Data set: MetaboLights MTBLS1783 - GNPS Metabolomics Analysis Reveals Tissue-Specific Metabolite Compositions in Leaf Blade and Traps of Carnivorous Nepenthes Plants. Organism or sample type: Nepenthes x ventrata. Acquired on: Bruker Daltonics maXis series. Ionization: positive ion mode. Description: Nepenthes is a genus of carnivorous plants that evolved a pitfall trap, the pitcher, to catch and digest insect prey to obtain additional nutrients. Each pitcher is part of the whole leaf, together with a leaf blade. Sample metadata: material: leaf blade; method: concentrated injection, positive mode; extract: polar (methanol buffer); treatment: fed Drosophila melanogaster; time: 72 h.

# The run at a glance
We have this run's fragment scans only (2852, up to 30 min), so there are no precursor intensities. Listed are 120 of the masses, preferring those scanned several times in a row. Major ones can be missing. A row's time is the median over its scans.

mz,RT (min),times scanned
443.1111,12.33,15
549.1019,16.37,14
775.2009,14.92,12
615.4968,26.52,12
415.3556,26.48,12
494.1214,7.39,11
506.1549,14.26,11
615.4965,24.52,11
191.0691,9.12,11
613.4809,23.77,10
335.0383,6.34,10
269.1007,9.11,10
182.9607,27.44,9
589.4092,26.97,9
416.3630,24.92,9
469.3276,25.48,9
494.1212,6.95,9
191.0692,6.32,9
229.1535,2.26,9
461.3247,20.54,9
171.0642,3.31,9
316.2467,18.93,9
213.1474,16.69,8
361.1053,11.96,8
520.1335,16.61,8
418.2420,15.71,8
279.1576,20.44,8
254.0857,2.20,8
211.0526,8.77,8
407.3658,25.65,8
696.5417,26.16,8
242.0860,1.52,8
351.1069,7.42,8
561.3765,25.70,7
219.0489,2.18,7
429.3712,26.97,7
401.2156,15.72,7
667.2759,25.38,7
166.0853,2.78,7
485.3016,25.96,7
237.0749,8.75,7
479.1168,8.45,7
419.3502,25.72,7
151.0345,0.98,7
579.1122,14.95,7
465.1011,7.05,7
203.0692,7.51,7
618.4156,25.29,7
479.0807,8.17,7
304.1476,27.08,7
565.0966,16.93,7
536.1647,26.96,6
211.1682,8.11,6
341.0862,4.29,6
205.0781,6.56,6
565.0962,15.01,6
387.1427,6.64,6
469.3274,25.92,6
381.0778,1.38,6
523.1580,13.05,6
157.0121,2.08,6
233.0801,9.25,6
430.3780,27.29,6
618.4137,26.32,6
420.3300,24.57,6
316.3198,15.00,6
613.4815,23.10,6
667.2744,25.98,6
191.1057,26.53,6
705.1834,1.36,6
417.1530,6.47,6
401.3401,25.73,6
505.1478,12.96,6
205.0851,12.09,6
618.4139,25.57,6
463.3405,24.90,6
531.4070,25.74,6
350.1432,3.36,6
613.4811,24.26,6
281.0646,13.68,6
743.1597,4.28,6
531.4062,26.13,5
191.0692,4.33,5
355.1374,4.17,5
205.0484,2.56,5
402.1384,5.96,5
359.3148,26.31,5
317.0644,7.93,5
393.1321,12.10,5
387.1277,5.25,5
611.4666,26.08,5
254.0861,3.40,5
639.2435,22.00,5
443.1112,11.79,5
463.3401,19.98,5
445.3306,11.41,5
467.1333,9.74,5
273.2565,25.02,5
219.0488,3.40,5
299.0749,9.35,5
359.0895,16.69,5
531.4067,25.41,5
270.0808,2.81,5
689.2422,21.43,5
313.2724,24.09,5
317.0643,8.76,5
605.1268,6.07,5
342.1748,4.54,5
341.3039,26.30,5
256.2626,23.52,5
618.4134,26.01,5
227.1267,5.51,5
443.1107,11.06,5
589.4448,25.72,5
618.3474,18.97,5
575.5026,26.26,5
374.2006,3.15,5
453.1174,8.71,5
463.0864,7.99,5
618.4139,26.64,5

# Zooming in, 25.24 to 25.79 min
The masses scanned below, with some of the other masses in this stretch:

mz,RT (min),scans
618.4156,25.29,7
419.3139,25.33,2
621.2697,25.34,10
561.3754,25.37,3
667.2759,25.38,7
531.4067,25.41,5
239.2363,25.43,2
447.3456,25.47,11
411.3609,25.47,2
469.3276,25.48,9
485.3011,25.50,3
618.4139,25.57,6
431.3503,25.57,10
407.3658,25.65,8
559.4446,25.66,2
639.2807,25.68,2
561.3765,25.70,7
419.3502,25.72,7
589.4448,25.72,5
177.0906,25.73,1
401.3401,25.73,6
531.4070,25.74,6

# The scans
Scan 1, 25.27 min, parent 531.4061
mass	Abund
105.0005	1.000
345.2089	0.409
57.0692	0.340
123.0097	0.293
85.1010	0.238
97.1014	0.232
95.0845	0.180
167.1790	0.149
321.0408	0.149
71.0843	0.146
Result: Ion C30H59O5S+, likely [M+H]+ of C30H58O5S; structure open. Class: Carboxylic acids and derivatives.
Fragment ions: 57.0692 C4H9+; 85.1010 C6H13+; 95.0845 C7H11+; 97.1014 C7H13+; 105.0005 C3H5O2S+; 167.1790 C12H23+; 345.2089 C18H33O4S+ (C12H26O lost)
Chance of each structure for C30H58O5S [M+H]+: Didodecyl 3,3'-sulphinylbispropionate, CCCCCCCCCCCCOC(=O)CC[S+]([O-])CCC(=O)OCCCCCCCCCCCC (0.19); CCCCCCCCCCCCOC(=O)CCSCCC(=O)OCCCCCCC(O)CCCCC (0.07); CCCCCCCCCCCCOC(=O)CCSCCC(=O)OCCCCCCCCCCCCO (in silico) (0.03); something else (0.71)

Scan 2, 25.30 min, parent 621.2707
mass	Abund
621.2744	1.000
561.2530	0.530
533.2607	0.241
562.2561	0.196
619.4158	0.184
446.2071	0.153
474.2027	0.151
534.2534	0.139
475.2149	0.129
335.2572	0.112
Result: Losses from the precursor: C2H4O2 to 561.2530, C6H10O4 to 475.2149.

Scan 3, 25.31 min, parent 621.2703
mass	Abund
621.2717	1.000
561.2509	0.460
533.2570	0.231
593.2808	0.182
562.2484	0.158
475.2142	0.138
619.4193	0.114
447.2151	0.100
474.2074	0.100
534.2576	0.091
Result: Tentative composition C36H37N4O6+. A better scan would help confirm this.
Fragment ions: 474.2074 C32H28NO3+ (C4H9N3O3 lost); 533.2570 C33H33N4O3+ (C3H4O3 lost); 561.2509 C34H33N4O4+ (C2H4O2 lost); 562.2484 C35H34N2O5+•; 621.2717 precursor

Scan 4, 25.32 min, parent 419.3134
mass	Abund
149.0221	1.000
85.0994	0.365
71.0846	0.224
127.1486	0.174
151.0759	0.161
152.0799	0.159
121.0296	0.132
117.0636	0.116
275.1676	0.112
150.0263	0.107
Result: Ion C26H43O4+, likely [M+H]+ of C26H42O4; structure open. Class: Benzene and substituted derivatives.
Fragment ions: 71.0846 C5H11+; 127.1486 C9H19+; 149.0221 C8H5O3+; 151.0759 C9H11O2+
Chance of each structure for C26H42O4 [M+H]+: Diisononyl phthalate, CC(C)CCCCCCOC(=O)c1ccccc1C(=O)OCCCCCCC(C)C (0.10); Octyl decyl phthalate, CCCCCCCCCCOC(=O)c1ccccc1C(=O)OCCCCCCCC (0.05); Maxacalcitol, C=C1C(=CC=C2CCCC3(C)C2CCC3C(C)OCCC(C)(C)O)CC(O)CC1O (0.05); Bis(3,5,5-trimethylhexyl) phthalate, CC(CCOC(=O)c1ccccc1C(=O)OCCC(C)CC(C)(C)C)CC(C)(C)C (0.04); bis(3,4,4-trimethylhexyl) benzene-1,2-dicarboxylate, CCC(C)(C)C(C)CCOC(=O)c1ccccc1C(=O)OCCC(C)C(C)(C)CC (0.03); something else (0.73)

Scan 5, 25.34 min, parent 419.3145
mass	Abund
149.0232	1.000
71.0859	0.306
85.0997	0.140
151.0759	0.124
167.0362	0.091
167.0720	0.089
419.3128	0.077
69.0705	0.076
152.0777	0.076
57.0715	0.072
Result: Composition C26H43O4+; not identified further. Class: Benzene and substituted derivatives.
Fragment ions: 69.0705 C5H9+; 71.0859 C5H11+; 149.0232 C8H5O3+; 151.0759 C9H11O2+; 419.3128 precursor
Chance of each structure for C26H42O4 [M+H]+: Diisononyl phthalate, CC(C)CCCCCCOC(=O)c1ccccc1C(=O)OCCCCCCC(C)C (0.06); bis(4,5,5-trimethylhexyl) benzene-1,2-dicarboxylate, CC(CCCOC(=O)c1ccccc1C(=O)OCCCC(C)C(C)(C)C)C(C)(C)C (0.04); Octyl decyl phthalate, CCCCCCCCCCOC(=O)c1ccccc1C(=O)OCCCCCCCC (0.04); something else (0.86)

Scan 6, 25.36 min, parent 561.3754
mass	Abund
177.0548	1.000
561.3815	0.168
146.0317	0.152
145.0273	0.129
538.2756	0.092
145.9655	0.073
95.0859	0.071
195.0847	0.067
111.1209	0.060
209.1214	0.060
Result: Tentative composition C33H53O7+.
Fragment ions: 95.0859 C7H11+; 145.0273 C9H5O2+; 177.0548 C10H9O3+; 195.0847 C7H15O6+; 561.3815 precursor
Chance of each structure for C33H52O7 [M+H]+: COc1cc(C=CC(=O)OCC2COC(=O)CCCCCCCCCCCCCCCCCCCO2)ccc1O (0.15); something else (0.85)

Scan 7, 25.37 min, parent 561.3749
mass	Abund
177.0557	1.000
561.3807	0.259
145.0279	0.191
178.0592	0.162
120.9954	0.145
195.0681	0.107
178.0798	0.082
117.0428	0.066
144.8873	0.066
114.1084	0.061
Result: Tentative composition C33H53O7+.

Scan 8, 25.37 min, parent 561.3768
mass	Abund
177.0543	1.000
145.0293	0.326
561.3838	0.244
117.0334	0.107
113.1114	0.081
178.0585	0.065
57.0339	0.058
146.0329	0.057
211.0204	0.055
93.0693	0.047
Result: [M+H]+ of C33H52O7, probably COc1cc(C=CC(=O)OCC2COC(=O)CCCCCCCCCCCCCCCCCCCO2)ccc1O.
Fragment ions: 57.0339 C3H5O+; 93.0693 C7H9+; 117.0334 C8H5O+; 177.0543 C10H9O3+ feruloyl acylium; 561.3838 precursor
Chance of each structure for C33H52O7 [M+H]+: COc1cc(C=CC(=O)OCC2COC(=O)CCCCCCCCCCCCCCCCCCCO2)ccc1O (0.70); something else (0.30)

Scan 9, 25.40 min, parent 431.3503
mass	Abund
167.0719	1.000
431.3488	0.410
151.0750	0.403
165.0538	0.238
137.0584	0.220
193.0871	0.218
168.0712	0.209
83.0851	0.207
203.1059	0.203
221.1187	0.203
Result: Composition C28H47O3+; not identified further. A better scan would help confirm this.

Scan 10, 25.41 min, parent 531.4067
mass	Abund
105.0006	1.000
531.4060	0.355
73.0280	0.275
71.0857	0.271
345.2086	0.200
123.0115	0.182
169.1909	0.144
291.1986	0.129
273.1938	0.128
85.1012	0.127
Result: Ion C30H59O5S+, likely [M+H]+ of C30H58O5S; structure open.
Fragment ions: 71.0857 C5H11+; 73.0280 C3H5O2+; 85.1012 C6H13+; 105.0006 C3H5O2S+; 123.0115 C3H7O3S+; 291.1986 C15H31O3S+; 345.2086 C18H33O4S+ (C12H26O lost); 531.4060 precursor
Chance of each structure for C30H58O5S [M+H]+: Didodecyl 3,3'-sulphinylbispropionate, CCCCCCCCCCCCOC(=O)CC[S+]([O-])CCC(=O)OCCCCCCCCCCCC (0.18); CCCCCCCCCCCCOC(=O)CCSCCC(=O)OCCCCCCCCCCCCO (in silico) (0.11); CCCCCCCCCCCCOC(=O)CCSCCC(=O)OCCCCCCC(O)CCCCC (0.05); CCCCCCCCCCCCOC(=O)CCSCCC(OCCCCCCCCCCCC)=[O+][O-] (0.04); something else (0.62)

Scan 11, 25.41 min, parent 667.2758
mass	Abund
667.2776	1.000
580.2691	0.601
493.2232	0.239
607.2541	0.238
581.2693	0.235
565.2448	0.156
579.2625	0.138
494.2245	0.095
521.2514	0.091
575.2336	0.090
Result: Losses from the precursor: C2H4O2 to 607.2541.

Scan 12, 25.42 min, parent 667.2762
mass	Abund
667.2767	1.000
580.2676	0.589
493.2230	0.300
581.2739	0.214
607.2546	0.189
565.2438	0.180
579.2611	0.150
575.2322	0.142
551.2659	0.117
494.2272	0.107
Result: Losses from the precursor: C2H4O2 to 607.2546.

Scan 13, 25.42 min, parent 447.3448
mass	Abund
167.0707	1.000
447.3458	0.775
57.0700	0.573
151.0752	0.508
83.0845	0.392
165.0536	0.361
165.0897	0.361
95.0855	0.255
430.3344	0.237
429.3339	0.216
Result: Tentative composition C28H47O4+.
Fragment ions: 57.0700 C4H9+; 83.0845 C6H11+; 95.0855 C7H11+; 151.0752 C9H11O2+; 165.0536 C9H9O3+; 165.0897 C10H13O2+; 167.0707 C9H11O3+; 429.3339 C28H45O3+ (H2O lost); 447.3458 precursor

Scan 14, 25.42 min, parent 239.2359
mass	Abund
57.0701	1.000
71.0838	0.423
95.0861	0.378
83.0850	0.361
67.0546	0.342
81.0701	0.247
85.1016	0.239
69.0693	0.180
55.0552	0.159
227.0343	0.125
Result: Composition C16H31O+; not identified further. Class: Fatty Acyls.
Fragment ions: 57.0701 C4H9+ (C12H22O lost); 67.0546 C5H7+ (C11H24O lost); 69.0693 C5H9+ (C11H22O lost); 81.0701 C6H9+ (C10H22O lost); 83.0850 C6H11+ (C10H20O lost); 85.1016 C6H13+ (C10H18O lost); 95.0861 C7H11+ (C9H20O lost)

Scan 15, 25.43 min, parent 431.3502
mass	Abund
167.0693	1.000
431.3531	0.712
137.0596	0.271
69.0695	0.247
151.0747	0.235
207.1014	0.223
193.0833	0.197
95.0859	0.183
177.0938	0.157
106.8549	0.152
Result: Tentative composition C28H47O3+.
Fragment ions: 69.0695 C5H9+; 95.0859 C7H11+; 137.0596 C8H9O2+; 151.0747 C9H11O2+; 167.0693 C9H11O3+; 207.1014 C12H15O3+; 431.3531 precursor

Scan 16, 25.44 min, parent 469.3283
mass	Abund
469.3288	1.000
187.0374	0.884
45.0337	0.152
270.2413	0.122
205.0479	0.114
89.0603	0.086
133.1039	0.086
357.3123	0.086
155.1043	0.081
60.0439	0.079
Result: Tentative composition C28H46NaO4+. Another ion of the same compound would help confirm this.
Fragment ions: 45.0337 C2H5O+; 155.1043 C7H16NaO2+; 469.3288 precursor

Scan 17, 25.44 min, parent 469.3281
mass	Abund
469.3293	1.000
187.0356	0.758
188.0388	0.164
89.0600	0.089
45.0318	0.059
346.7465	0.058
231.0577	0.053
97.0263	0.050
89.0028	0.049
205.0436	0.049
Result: Tentative composition C30H45O4+. A better scan would help confirm this.

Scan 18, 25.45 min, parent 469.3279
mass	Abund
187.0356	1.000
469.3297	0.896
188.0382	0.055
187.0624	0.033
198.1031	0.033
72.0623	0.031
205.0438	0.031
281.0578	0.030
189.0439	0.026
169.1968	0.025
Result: Tentative composition C30H45O4+. A better scan would help confirm this. Some main peaks are unassigned, so the spectrum may be mixed.

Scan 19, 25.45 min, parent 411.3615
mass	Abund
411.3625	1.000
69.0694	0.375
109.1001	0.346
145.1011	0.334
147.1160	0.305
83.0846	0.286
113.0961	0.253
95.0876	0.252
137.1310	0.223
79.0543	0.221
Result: Tentative composition C29H47O+. A better scan would help confirm this.
Fragment ions: 69.0694 C5H9+; 79.0543 C6H7+; 83.0846 C6H11+; 109.1001 C8H13+; 113.0961 C7H13O+; 145.1011 C11H13+; 147.1160 C11H15+; 411.3625 precursor
Chance of each structure for C29H46O [M+H]+: C=C1CCC(O)CC1=CC=C1CCCC2(C)C1CCC2C(C)C=CC(C)C(C)(C)C (0.17); C=C1CCC(O)CC1=CC=C1CCCC2(C)C1CCC2C(C)C=CC(CC)C(C)C (0.05); C=C1CCC(O)CC1=CC=C1CCCC2(C)C1CCC2C(C)C=CC(C)CC(C)C (0.03); something else (0.75)

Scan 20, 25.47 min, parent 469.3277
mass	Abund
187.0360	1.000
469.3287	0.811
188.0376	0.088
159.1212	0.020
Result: Tentative composition C30H45O4+. A better scan would help confirm this. Some main peaks are unassigned, so the spectrum may be mixed.

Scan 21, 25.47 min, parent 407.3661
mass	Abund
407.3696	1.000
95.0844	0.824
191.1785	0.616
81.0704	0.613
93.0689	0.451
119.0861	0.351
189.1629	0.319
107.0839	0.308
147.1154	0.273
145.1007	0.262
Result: Formula candidates: C30H47+, score 0.65. If C30H47+: fragments: 191.1785 C14H23+, 189.1629 C14H21+, 145.1007 C11H13+, 119.0861 C9H11+, 95.0844 C7H11+, 93.0689 C7H9+, 81.0704 C6H9+.

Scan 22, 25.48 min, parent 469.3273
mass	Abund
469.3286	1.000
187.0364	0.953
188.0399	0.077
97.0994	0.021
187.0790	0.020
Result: Tentative composition C30H45O4+. A better scan would help confirm this.

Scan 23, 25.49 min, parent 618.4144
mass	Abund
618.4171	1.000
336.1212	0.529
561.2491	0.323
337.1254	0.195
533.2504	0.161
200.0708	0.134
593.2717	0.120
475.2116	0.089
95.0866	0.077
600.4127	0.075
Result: Unassigned.

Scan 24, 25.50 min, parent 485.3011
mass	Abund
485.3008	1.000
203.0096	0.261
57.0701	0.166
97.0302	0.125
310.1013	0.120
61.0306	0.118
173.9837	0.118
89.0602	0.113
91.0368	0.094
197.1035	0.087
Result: Tentative composition C28H46KO4+. Another ion of the same compound would help confirm this.

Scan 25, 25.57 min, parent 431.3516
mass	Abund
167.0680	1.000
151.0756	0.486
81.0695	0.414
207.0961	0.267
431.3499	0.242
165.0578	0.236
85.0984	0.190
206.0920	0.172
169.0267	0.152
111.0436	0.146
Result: Composition C28H47O3+; not identified further. A better scan would help confirm this. Some main peaks are unassigned, so the spectrum may be mixed.

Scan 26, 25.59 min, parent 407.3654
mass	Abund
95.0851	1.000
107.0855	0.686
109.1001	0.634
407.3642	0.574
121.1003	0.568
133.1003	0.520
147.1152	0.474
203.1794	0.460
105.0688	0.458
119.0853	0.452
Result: Composition C30H47+; not identified further.
Fragment ions: 95.0851 C7H11+; 105.0688 C8H9+; 107.0855 C8H11+; 109.1001 C8H13+; 119.0853 C9H11+; 121.1003 C9H13+; 133.1003 C10H13+; 203.1794 C15H23+; 407.3642 precursor

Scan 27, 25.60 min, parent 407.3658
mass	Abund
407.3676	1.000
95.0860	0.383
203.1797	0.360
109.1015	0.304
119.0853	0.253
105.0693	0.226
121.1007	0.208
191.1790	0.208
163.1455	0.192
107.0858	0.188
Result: Tentative composition C30H47+.
Fragment ions: 95.0860 C7H11+; 105.0693 C8H9+; 107.0858 C8H11+; 109.1015 C8H13+; 119.0853 C9H11+; 121.1007 C9H13+; 191.1790 C14H23+; 203.1797 C15H23+; 407.3676 precursor
Chance of each structure for C30H50O2 [M+H-2H2O]+: Betulin, C=C(C)C1CCC2(CO)CCC3(C)C(CCC4C5(C)CCC(O)C(C)(C)C5CCC43C)C12 (0.10); something else (0.90)

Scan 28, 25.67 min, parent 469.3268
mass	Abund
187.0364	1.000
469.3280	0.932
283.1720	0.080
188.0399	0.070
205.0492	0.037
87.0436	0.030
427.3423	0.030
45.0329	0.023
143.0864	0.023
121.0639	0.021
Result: Tentative composition C28H46NaO4+. Another ion of the same compound would help confirm this.
Fragment ions: 187.0364 C9H8NaO3+; 469.3280 precursor

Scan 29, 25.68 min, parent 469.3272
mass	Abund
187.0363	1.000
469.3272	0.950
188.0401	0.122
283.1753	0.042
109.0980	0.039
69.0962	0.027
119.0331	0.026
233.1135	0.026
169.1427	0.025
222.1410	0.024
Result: Tentative composition C28H46NaO4+. Another ion of the same compound would help confirm this.
Fragment ions: 187.0363 C9H8NaO3+; 469.3272 precursor

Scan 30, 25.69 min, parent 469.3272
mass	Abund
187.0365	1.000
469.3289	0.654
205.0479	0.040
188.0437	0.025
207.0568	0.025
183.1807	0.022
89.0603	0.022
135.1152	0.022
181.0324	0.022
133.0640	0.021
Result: Tentative composition C28H46NaO4+. Another ion of the same compound would help confirm this.
Fragment ions: 187.0365 C9H8NaO3+; 469.3289 precursor

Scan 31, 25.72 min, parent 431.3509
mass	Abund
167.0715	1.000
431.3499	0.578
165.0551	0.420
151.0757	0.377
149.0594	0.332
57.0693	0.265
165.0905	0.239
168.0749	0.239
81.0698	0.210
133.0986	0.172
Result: Tentative composition C28H47O3+.

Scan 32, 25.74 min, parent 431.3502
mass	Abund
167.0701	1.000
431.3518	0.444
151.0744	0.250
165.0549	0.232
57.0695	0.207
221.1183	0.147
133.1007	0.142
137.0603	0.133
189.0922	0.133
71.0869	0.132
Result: Tentative composition C28H47O3+.
Fragment ions: 57.0695 C4H9+; 133.1007 C10H13+; 137.0603 C8H9O2+; 151.0744 C9H11O2+; 165.0549 C9H9O3+; 167.0701 C9H11O3+; 431.3518 precursor

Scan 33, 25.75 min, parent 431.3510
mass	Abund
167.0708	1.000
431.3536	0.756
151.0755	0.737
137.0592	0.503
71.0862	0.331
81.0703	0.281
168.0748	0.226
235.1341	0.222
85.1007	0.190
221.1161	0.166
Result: Tentative composition C28H47O3+.
Fragment ions: 71.0862 C5H11+; 81.0703 C6H9+; 85.1007 C6H13+; 137.0592 C8H9O2+; 151.0755 C9H11O2+; 167.0708 C9H11O3+; 221.1161 C13H17O3+; 431.3536 precursor

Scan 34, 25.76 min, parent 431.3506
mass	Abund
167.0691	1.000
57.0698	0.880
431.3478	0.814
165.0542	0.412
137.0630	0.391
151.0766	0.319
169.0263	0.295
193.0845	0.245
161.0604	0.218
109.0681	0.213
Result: Composition C28H47O3+; not identified further.

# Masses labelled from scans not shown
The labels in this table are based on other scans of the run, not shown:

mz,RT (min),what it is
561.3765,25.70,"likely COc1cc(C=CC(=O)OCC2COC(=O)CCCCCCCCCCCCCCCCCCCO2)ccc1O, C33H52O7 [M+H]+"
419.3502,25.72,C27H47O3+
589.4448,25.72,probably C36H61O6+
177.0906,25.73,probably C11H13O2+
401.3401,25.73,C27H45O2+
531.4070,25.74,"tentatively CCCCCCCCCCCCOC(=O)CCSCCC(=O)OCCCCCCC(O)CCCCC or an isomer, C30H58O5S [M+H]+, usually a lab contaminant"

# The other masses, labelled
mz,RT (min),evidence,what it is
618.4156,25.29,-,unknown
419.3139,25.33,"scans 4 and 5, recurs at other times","probably C26H42O4 [M+H]+ (perhaps background, or a peak's tail)"
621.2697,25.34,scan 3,tentatively C36H37N4O6+
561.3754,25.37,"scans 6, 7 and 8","likely COc1cc(C=CC(=O)OCC2COC(=O)CCCCCCCCCCCCCCCCCCCO2)ccc1O, C33H52O7 [M+H]+"
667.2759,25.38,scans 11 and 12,unknown
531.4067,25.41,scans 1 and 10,probably C30H58O5S [M+H]+
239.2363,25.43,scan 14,C16H31O+
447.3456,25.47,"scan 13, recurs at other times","tentatively C28H47O4+ (perhaps background, or a peak's tail)"
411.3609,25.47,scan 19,tentatively C29H47O+
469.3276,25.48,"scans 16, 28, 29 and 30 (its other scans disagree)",tentatively C28H46NaO4+
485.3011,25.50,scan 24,tentatively C28H46KO4+
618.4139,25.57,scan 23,unknown
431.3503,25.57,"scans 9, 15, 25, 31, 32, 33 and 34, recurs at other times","probably C28H47O3+ (perhaps background, or a peak's tail)"
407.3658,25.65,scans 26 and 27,C30H47+
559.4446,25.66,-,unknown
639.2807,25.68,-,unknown